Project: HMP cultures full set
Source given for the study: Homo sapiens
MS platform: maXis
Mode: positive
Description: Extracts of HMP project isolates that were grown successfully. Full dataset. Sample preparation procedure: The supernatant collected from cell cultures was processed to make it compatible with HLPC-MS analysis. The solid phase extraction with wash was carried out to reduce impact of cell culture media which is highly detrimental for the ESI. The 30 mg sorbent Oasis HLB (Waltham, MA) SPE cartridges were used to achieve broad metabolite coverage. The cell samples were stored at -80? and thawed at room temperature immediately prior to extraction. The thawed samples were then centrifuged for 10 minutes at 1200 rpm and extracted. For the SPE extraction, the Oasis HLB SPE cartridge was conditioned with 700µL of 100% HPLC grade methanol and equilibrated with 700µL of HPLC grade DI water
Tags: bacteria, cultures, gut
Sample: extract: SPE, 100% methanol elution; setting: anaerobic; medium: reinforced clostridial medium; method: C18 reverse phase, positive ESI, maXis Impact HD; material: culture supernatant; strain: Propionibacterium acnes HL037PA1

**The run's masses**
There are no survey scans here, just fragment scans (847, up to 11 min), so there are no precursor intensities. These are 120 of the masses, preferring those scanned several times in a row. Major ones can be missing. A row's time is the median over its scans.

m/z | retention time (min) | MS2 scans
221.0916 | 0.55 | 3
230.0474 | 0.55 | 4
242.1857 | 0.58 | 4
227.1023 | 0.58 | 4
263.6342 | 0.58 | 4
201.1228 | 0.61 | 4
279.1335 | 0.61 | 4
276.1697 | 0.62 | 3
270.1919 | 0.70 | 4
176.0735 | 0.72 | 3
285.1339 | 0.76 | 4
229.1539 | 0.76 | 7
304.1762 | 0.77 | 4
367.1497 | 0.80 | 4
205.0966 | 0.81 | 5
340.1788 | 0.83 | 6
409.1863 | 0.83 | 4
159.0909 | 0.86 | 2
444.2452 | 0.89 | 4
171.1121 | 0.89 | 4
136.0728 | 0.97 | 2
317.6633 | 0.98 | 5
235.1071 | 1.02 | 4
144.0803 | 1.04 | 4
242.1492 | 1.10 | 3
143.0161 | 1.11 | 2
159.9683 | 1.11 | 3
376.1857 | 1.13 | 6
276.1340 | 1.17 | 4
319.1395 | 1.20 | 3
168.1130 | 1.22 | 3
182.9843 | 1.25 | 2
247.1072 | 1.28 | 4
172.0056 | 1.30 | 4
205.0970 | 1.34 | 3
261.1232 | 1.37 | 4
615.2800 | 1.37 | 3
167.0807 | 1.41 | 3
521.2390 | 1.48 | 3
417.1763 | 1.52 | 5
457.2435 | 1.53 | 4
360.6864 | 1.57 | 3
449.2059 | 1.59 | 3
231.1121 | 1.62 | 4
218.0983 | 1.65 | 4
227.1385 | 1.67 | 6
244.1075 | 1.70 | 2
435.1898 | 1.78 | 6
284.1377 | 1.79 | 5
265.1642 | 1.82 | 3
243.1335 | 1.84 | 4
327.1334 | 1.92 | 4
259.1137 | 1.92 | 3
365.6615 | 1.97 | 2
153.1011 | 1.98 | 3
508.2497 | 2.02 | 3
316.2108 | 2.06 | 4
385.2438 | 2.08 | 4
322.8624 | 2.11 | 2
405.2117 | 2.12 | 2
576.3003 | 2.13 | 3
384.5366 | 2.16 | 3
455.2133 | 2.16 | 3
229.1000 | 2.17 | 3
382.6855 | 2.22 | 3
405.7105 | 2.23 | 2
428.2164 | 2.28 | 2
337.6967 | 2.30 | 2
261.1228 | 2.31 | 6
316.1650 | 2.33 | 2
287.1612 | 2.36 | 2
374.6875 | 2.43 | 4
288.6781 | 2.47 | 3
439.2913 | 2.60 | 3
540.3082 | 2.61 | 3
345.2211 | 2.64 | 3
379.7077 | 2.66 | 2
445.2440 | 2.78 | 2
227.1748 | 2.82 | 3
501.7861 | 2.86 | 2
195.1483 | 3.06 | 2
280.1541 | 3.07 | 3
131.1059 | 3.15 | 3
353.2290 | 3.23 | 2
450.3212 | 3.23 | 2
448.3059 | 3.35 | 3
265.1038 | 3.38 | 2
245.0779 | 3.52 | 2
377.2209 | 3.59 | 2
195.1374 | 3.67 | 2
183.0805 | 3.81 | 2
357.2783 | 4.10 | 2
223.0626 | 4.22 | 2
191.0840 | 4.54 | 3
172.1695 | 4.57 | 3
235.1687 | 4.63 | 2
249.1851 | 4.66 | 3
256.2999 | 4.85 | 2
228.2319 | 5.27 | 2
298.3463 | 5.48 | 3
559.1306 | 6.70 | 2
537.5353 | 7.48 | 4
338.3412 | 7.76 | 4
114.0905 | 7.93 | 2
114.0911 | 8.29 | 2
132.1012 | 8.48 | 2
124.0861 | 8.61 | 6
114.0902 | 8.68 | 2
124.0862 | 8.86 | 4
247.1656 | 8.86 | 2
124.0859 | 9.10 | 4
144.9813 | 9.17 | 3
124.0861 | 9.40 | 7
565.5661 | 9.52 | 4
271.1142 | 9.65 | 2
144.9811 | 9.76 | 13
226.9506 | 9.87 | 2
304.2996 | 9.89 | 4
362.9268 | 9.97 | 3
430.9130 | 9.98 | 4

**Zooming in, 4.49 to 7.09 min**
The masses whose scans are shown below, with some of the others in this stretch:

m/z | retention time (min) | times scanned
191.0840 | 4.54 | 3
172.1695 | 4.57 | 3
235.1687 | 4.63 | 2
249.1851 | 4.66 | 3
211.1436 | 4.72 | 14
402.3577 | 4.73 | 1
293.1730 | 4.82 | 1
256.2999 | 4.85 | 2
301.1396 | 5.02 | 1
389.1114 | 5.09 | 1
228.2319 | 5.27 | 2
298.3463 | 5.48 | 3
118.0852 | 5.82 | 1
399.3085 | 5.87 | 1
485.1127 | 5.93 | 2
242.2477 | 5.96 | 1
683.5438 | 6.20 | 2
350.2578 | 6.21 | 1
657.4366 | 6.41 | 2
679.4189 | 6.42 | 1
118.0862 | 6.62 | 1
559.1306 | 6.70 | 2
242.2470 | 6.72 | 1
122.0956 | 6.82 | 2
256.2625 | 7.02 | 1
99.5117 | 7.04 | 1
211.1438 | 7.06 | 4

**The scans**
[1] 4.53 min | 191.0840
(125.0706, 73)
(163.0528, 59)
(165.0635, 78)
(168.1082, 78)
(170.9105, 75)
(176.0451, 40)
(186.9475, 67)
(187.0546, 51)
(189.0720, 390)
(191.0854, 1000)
Ion formula probably C15H11+. A better scan would help confirm this.

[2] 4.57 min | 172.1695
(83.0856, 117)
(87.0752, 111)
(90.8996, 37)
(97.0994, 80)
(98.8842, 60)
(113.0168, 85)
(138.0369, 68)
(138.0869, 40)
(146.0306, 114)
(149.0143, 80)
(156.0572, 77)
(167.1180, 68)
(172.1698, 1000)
Composition C10H22NO+; not identified further.

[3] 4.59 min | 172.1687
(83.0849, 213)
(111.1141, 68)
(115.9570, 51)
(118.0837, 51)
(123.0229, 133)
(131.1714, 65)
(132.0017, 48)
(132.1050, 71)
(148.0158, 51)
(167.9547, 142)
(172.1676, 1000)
Ion formula probably C10H22NO+. A better scan would help confirm this.

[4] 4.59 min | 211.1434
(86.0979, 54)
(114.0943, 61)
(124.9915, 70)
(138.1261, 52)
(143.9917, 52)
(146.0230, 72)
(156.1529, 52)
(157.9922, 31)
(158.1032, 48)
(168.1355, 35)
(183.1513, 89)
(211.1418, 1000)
Ion formula probably C11H19N2O2+.

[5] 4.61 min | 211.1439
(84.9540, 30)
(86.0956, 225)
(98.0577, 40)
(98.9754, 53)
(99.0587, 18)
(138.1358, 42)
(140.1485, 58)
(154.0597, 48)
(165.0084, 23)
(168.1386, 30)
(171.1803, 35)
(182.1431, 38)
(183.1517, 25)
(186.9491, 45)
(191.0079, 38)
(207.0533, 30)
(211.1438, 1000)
C11H19N2O2+; most likely C11H18N2O2 as [M+H]+. No structure assigned.

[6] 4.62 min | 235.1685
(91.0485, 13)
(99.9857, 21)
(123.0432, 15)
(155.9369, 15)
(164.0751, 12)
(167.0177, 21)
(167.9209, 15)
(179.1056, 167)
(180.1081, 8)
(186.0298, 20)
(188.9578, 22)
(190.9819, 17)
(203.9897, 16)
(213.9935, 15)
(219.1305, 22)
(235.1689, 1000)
C15H23O2+; most likely C15H22O2 as [M+H]+. No structure assigned.
Candidates for C15H22O2 [M+H]+, with the chance of each:
  CCc1ccc(C(=O)OC(CC)C(C)C)cc1 (0.38)
  none of these (0.62)
Peaks:
  123.0432 C7H7O2+
  179.1056 C11H15O2+ loss of C4H8
  235.1689 precursor

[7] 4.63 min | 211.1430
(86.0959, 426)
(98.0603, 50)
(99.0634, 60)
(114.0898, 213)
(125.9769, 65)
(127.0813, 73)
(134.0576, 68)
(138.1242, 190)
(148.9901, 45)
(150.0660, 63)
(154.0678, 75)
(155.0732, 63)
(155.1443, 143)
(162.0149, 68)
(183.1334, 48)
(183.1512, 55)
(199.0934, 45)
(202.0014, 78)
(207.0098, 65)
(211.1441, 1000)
[M+H]+ of C11H18N2O2; a weak lead is Cyclo(proline-leucine), CC(C)CC1NC(=O)C2CCCN2C1=O or something close to it.

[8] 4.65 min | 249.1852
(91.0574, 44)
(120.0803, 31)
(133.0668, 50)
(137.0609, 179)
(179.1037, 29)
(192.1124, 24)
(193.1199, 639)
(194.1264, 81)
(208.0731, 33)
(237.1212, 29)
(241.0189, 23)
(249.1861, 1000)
Composition C16H25O2+; not identified further. A better scan would help confirm this.

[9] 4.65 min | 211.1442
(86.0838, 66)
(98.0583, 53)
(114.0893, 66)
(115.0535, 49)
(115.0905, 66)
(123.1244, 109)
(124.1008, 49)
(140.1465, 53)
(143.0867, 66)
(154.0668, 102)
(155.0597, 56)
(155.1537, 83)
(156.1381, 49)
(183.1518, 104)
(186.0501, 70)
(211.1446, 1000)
C11H19N2O2+; most likely C11H18N2O2 as [M+H]+. No structure assigned.

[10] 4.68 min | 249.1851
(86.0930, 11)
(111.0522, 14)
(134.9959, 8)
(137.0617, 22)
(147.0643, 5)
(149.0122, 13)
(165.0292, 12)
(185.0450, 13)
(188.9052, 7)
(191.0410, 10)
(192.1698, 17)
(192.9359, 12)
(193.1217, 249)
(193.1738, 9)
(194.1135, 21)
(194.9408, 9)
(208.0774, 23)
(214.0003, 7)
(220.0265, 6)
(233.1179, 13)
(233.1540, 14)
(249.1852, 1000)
Composition C16H25O2+; not identified further. A better scan would help confirm this.
Peaks:
  193.1217 C12H17O2+ loss of C4H8
  233.1540 C15H21O2+ loss of CH4
  249.1852 precursor

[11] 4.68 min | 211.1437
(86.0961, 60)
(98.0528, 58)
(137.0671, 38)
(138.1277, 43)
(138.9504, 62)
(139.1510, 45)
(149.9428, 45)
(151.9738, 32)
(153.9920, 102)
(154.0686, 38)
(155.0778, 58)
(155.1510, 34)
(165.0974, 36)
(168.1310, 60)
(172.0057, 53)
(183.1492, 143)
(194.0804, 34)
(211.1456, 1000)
Neutral losses: CO to 183.1492. Small ions: 138.1277 C9H16N+, 86.0961 C5H12N+. No confident formula. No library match.

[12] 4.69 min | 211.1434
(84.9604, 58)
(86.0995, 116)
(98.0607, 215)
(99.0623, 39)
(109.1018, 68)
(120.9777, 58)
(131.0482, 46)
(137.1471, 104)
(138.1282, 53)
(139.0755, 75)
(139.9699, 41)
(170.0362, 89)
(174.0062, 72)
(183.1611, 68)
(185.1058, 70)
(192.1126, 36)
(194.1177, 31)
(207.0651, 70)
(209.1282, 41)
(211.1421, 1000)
C11H19N2O2+; most likely C11H18N2O2 as [M+H]+. No structure assigned.

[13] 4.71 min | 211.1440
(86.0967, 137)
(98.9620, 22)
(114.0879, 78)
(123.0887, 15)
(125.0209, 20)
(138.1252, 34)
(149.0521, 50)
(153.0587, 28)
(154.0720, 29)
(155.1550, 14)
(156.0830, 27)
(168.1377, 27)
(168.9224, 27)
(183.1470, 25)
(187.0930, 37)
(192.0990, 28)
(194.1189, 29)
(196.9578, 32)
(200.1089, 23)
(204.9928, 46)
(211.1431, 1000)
[M+H]+ of C11H18N2O2; a weak lead is Cyclo(proline-leucine), CC(C)CC1NC(=O)C2CCCN2C1=O or something close to it.

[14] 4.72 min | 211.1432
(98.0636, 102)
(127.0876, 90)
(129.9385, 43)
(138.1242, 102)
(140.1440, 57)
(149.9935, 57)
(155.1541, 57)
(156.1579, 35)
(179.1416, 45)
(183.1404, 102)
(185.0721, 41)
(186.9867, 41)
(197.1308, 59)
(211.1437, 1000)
Composition C11H19N2O2+; not identified further. A better scan would help confirm this.

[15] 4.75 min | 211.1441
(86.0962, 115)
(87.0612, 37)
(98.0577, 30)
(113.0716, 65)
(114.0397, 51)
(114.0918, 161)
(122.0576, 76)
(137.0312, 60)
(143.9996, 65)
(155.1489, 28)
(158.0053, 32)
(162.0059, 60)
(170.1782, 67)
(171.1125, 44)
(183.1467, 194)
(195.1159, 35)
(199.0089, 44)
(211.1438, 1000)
Composition C11H19N2O2+; not identified further.

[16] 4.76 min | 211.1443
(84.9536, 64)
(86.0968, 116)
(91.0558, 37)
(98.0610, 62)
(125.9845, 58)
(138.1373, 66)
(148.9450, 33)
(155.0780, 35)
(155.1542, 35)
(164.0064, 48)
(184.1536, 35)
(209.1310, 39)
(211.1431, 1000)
C11H19N2O2+; most likely C11H18N2O2 as [M+H]+. No structure assigned.

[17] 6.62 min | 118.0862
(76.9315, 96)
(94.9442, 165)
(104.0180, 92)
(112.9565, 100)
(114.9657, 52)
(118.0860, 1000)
Composition C5H12NO2+; not identified further.

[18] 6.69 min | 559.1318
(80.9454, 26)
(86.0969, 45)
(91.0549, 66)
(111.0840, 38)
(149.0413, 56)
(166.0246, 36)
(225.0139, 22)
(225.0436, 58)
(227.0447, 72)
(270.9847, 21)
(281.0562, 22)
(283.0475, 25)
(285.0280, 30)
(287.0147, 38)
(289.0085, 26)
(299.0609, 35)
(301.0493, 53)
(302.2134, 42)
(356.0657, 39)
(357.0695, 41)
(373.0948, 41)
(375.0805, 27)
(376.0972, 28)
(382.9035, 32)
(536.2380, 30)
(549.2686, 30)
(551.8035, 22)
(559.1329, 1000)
Small ions: 91.0549 C7H7+, 86.0969 C5H12N+. No confident formula. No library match.

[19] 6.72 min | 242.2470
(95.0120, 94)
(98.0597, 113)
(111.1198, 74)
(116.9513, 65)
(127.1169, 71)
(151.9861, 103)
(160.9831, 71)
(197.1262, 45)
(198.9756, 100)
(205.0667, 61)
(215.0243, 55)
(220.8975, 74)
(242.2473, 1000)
Ion formula probably C15H32NO+. A better scan would help confirm this.

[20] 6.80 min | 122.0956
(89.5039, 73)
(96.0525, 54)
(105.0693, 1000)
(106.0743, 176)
Composition C8H12N+; not identified further.
Peaks:
  105.0693 C8H9+ loss of NH3

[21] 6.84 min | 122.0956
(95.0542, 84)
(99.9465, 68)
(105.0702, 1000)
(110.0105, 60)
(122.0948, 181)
Ion formula probably C8H12N+. A better scan would help confirm this.
Peaks:
  105.0702 C8H9+ loss of NH3
  122.0948 precursor

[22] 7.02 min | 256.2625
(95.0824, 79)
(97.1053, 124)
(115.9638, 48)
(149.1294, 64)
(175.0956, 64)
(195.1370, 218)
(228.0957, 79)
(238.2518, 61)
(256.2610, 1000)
Ion formula probably C16H34NO+.

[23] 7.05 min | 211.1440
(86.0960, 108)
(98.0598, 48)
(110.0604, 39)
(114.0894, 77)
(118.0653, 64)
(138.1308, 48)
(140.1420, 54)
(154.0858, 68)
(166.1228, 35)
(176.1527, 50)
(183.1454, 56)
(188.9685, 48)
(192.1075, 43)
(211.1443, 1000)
[M+H]+ of C11H18N2O2; a weak lead is Cyclo(proline-leucine), CC(C)CC1NC(=O)C2CCCN2C1=O or something close to it. Likely class: Carboxylic acids and derivatives.
Candidates for C11H18N2O2 [M+H]+, with the chance of each:
  Cyclo(proline-leucine), CC(C)CC1NC(=O)C2CCCN2C1=O (0.43)
  CCCCC1NC(=O)C2CCCN2C1=O (0.09)
  none of these (0.48)
Peaks:
  86.0960 C5H12N+
  98.0598 C5H8NO+
  110.0604 C6H8NO+
  118.0653 C8H8N+
  140.1420 C9H18N+ loss of C2HNO2
  154.0858 C8H12NO2+ loss of C3H7N
  166.1228 C10H16NO+ loss of CH3NO
  211.1443 precursor

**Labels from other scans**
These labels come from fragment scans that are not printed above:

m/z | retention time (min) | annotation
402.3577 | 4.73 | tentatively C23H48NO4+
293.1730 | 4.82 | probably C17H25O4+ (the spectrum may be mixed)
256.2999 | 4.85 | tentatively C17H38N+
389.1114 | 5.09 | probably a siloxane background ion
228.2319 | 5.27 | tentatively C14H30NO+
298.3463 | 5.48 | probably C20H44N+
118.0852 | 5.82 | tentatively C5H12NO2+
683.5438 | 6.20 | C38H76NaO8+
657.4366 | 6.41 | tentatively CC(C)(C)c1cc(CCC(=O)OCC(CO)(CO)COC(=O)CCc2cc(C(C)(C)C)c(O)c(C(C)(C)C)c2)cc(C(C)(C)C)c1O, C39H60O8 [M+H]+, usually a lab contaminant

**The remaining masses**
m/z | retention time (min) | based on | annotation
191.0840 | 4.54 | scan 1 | tentatively C15H11+
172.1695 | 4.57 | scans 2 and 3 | probably C10H22NO+
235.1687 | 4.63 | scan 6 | probably C15H22O2 [M+H]+
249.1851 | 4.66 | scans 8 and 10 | probably C16H25O2+
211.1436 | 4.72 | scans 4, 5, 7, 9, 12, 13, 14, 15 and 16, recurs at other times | tentatively Cyclo(proline-leucine) or an isomer, C11H18N2O2 [M+H]+ (perhaps background, or a peak's tail)
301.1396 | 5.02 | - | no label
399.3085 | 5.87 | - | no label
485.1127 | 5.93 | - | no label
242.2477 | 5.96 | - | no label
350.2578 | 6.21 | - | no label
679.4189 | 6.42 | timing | probably [M+Na]+ of the molecule that gives 657.4366 (C39H60O8), usually a lab contaminant
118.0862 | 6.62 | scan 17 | probably C5H12NO2+
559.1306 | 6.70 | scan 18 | no label
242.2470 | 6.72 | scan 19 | tentatively C15H32NO+
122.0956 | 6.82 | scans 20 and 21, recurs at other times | C8H12N+ (perhaps background, or a peak's tail)
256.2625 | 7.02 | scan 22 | tentatively C16H34NO+
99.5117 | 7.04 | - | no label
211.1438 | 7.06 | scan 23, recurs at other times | tentatively Cyclo(proline-leucine) or an isomer, C11H18N2O2 [M+H]+ (perhaps background, or a peak's tail)

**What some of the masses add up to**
- At 6.41 min, 2 masses probably come from one molecule, tentatively CC(C)(C)c1cc(CCC(=O)OCC(CO)(CO)COC(=O)CCc2cc(C(C)(C)C)c(O)c(C(C)(C)C)c2)cc(C(C)(C)C)c1O (C39H60O8), usually a lab contaminant: 657.4366 [M+H]+ and 679.4189 [M+Na]+.